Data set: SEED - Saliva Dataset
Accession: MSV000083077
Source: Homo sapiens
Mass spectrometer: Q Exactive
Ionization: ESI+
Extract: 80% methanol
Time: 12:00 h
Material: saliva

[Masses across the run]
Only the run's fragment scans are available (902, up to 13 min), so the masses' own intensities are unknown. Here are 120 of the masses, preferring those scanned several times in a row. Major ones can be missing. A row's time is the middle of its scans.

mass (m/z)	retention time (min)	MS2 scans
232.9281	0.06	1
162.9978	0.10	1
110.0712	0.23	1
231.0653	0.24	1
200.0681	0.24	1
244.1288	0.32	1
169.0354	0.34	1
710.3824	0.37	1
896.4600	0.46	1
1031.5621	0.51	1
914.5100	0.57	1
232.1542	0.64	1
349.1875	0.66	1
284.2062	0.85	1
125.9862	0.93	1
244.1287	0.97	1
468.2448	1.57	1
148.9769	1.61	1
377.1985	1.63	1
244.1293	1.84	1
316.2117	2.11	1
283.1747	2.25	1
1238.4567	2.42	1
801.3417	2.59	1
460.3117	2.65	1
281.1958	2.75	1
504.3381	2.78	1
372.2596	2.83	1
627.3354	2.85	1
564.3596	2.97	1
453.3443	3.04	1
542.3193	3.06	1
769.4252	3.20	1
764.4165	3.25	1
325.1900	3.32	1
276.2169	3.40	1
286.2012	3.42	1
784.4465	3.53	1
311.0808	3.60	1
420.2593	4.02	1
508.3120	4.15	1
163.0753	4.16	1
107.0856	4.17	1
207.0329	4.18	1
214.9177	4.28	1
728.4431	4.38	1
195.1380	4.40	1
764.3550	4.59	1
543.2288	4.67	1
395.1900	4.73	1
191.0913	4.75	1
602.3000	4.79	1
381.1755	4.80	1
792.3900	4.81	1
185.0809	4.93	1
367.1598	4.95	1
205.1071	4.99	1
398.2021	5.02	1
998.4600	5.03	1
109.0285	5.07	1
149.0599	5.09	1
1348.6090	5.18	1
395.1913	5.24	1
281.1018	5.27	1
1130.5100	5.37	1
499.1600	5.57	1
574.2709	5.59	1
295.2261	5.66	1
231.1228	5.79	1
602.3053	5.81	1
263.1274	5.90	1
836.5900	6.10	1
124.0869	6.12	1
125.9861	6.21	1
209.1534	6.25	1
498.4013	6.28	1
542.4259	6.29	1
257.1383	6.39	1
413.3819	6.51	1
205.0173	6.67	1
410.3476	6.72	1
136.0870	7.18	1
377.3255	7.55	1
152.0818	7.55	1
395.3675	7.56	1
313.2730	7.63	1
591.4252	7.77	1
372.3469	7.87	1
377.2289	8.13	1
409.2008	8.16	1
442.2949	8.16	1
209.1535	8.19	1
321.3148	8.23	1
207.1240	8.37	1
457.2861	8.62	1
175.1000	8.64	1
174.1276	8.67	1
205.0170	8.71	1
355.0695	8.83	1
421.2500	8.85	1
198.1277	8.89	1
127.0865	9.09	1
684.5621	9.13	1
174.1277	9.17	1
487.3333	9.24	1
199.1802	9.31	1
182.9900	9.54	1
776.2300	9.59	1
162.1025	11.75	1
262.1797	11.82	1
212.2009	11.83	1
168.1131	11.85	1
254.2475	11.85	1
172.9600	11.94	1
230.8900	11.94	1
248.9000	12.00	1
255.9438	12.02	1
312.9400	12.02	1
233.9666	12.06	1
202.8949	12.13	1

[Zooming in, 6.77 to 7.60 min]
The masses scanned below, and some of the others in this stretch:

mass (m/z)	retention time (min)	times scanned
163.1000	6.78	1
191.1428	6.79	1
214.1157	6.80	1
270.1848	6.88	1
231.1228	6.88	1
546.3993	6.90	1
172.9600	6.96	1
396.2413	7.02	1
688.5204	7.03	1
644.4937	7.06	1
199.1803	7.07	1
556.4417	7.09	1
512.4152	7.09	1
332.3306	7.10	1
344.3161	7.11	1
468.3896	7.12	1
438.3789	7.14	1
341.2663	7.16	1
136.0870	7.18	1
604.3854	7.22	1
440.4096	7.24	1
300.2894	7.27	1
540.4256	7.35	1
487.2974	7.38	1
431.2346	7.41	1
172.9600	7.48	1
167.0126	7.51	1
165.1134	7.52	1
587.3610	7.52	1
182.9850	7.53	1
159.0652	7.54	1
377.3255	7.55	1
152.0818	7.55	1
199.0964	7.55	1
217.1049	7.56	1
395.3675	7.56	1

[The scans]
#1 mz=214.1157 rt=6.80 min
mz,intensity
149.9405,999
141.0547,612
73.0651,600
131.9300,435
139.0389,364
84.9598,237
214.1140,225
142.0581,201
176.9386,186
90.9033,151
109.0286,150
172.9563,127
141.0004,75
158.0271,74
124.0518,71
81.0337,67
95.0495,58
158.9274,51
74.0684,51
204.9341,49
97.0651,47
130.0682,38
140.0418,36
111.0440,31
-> Best ion formula, uncertain: C11H17O4+. What was isolated is the M+1 isotope of that ion.

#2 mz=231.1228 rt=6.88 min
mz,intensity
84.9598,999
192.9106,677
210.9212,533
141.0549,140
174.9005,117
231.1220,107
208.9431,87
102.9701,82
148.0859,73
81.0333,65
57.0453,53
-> Best ion formula, uncertain: C11H19O5+. Another ion of the same compound would help confirm this. Much of the strong signal is not assigned to this ion.

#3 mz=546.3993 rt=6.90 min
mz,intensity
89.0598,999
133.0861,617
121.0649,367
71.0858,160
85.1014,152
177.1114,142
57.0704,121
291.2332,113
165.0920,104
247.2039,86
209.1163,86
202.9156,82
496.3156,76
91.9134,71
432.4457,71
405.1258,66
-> C29H56NO8+; most likely C29H52O8 as [M+NH4]+. No structure assigned. Likely class: Phenol ethers.
Fragment ions:
  57.0704 C4H9+
  71.0858 C5H11+
  85.1014 C6H13+
  121.0649 C8H9O+
  165.0920 C10H13O2+
  209.1163 C12H17O3+
  291.2332 C19H31O2+
Possible structures for C29H52O8 [M+NH4]+ (probability):
  CCCCCCCCCc1ccc(OCCOCCOCCOCCOCCOCCOCCO)cc1, p=49%
  CCCCCCC(C)(C)c1ccc(OCCOCCOCCOCCOCCOCCOCCO)cc1, p=6%
  CCC(C)CCC(CC)c1ccc(OCCOCCOCCOCCOCCOCCOCCO)cc1, p=5%
  CC(C)CCCCCCc1ccc(OCCOCCOCCOCCOCCOCCOCCO)cc1, p=3%
  something else, p=37%

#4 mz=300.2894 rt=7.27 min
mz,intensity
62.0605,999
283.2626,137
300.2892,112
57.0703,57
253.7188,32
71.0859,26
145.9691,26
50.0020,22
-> Fragments are those of a N-acylethanolamine. Mass fits NAE 16:0, C18H37NO2, as [M+H]+. The spectrum gives chain length, not branching or attachment site.
Fragment ions:
  57.0703 C4H9+
  62.0605 C2H8NO+
  283.2626 C18H35O2+
  300.2892 C18H38NO2+ precursor

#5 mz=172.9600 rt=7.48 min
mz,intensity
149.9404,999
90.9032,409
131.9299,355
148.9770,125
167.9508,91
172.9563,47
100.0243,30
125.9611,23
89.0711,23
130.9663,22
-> Reads as inorganic or metal-containing ion.

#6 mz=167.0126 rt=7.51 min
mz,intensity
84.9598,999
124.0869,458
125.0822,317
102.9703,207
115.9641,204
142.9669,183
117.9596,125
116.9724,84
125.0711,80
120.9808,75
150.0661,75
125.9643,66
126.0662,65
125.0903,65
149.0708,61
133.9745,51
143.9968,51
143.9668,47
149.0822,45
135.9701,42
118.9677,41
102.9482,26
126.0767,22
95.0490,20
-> Reads as inorganic or metal-containing ion.

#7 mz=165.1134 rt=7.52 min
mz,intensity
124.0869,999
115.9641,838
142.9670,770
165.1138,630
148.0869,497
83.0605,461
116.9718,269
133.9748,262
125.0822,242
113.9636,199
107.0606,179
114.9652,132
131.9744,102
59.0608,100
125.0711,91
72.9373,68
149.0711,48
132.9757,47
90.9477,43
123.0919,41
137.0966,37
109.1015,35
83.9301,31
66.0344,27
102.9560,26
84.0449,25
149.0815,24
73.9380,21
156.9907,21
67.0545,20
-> Best ion formula, uncertain: C8H13N4+.

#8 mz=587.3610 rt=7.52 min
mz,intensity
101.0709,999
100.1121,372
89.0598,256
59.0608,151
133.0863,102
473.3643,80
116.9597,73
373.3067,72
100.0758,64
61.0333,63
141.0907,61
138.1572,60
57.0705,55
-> Low-mass fragments fit 133.0863 C6H13O3+, 101.0709 C4H9N2O+, 100.1121 C6H14N+, 100.0758 C5H10NO+, 89.0598 C4H9O2+, 59.0608 C2H7N2+, 57.0705 C4H9+. Possible markers: 89.0598 (polyethylene glycol unit).

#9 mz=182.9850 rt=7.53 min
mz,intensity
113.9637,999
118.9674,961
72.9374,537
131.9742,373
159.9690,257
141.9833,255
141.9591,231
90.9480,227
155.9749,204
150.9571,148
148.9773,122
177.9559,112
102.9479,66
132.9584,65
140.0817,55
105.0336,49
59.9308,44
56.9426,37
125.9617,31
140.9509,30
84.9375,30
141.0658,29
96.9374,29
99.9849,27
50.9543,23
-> Reads as inorganic or metal-containing ion.

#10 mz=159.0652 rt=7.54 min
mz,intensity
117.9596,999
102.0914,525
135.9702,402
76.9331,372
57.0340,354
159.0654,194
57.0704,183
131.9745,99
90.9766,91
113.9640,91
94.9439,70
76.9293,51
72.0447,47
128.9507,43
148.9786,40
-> Reads as inorganic or metal-containing ion. A better scan would help confirm this.

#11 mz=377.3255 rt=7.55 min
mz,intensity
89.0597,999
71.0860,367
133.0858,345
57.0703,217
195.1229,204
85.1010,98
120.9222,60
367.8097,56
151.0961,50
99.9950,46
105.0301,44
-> [M+H]+ of C21H44O5; a weak lead is 2-[2-[2-(2-tridecoxyethoxy)ethoxy]ethoxy]ethanol, CCCCCCCCCCCCCOCCOCCOCCOCCO or something close to it. Likely class: Organooxygen compounds.
Fragment ions:
  57.0703 C4H9+
  71.0860 C5H11+
  85.1010 C6H13+
  151.0961 C6H15O4+
  195.1229 C8H19O5+

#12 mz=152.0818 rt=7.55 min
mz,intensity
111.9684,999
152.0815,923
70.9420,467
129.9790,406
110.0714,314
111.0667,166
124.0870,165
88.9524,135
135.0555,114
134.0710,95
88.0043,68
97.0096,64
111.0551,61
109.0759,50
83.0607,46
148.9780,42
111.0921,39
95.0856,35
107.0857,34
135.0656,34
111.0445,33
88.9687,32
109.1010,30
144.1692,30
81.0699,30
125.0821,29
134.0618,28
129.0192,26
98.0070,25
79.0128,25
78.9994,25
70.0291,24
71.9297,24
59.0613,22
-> Best ion formula, uncertain: C7H10N3O+. A better scan would help confirm this.

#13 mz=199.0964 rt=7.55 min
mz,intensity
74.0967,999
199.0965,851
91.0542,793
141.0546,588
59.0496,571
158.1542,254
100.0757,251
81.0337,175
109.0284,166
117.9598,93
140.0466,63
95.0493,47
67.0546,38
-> C10H15O4+; most likely C10H14O4 as [M+H]+. No structure assigned.
Fragment ions:
  59.0496 C3H7O+
  81.0337 C5H5O+
  91.0542 C7H7+
  95.0493 C6H7O+
  109.0284 C6H5O2+
  141.0546 C7H9O3+
  199.0965 C10H15O4+ precursor

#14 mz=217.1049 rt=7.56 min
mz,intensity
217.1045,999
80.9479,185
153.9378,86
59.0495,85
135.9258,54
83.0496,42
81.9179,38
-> Reads as inorganic or metal-containing ion. A better scan would help confirm this.

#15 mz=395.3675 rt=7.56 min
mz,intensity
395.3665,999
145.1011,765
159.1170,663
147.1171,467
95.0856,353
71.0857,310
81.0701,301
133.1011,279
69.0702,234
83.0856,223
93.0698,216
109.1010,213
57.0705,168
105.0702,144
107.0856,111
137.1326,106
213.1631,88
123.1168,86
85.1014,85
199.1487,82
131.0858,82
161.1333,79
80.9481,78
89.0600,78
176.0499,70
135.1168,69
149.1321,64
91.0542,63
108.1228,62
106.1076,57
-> C29H47+; most likely C29H50O2 as [M+H-2H2O]+. No structure assigned. Likely class: Steroids and steroid derivatives.
Fragment ions:
  57.0705 C4H9+
  69.0702 C5H9+
  71.0857 C5H11+
  81.0701 C6H9+
  83.0856 C6H11+
  85.1014 C6H13+
  91.0542 C7H7+
  93.0698 C7H9+
  95.0856 C7H11+
  105.0702 C8H9+
  107.0856 C8H11+
  109.1010 C8H13+
  123.1168 C9H15+
  131.0858 C10H11+
  133.1011 C10H13+
  135.1168 C10H15+
  137.1326 C10H17+
  145.1011 C11H13+
  147.1171 C11H15+
  149.1321 C11H17+
  159.1170 C12H15+
  161.1333 C12H17+
  199.1487 C15H19+
  213.1631 C16H21+
  395.3665 C29H47+ precursor

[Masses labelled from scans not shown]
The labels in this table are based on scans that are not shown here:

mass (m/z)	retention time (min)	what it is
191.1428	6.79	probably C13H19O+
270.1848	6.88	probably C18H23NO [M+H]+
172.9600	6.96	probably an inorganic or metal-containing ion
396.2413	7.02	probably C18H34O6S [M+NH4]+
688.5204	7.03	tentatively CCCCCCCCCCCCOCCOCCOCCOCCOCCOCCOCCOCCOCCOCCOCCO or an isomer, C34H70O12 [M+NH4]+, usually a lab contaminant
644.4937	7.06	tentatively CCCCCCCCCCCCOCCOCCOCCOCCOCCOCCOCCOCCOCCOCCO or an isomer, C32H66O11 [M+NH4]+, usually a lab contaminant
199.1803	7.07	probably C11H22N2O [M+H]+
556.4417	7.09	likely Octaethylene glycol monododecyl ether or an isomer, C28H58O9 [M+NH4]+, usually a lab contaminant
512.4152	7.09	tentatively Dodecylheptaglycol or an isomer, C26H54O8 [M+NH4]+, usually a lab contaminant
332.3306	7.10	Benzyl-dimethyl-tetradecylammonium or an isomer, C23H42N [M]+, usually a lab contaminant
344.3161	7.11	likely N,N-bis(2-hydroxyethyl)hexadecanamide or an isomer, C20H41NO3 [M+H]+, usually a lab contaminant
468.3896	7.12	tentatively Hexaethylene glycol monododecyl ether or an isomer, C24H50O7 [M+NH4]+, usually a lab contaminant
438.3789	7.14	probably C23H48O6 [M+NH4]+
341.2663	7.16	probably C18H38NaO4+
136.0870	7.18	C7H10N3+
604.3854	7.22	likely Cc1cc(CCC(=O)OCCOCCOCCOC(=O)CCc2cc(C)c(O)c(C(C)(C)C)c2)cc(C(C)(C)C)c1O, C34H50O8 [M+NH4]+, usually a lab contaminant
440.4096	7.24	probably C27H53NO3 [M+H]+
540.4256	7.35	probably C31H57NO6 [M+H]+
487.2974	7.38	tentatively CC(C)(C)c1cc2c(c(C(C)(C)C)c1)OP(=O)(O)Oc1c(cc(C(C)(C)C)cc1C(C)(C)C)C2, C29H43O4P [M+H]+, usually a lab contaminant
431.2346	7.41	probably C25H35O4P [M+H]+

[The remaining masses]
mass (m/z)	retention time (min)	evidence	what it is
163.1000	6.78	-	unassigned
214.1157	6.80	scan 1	perhaps an isotope peak of C11H17O4+
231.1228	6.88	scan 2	tentatively C11H19O5+ (the spectrum may be mixed)
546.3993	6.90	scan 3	probably C29H52O8 [M+NH4]+
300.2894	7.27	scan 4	NAE 16:0, C18H37NO2 [M+H]+
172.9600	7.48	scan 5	probably an inorganic or metal-containing ion
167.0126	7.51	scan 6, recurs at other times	probably an inorganic or metal-containing ion (perhaps background, or a peak's tail)
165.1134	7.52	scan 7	tentatively C8H13N4+
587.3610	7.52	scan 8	unassigned
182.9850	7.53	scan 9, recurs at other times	probably an inorganic or metal-containing ion (perhaps background, or a peak's tail)
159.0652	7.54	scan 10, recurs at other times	probably an inorganic or metal-containing ion (perhaps background, or a peak's tail)
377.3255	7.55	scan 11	tentatively 2-[2-[2-(2-tridecoxyethoxy)ethoxy]ethoxy]ethanol or an isomer, C21H44O5 [M+H]+, usually a lab contaminant
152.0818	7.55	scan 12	tentatively C7H10N3O+
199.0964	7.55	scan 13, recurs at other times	probably C10H14O4 [M+H]+ (perhaps background, or a peak's tail)
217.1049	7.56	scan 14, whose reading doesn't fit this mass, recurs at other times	unassigned (perhaps background, or a peak's tail)
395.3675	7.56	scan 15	probably C29H50O2 [M+H-2H2O]+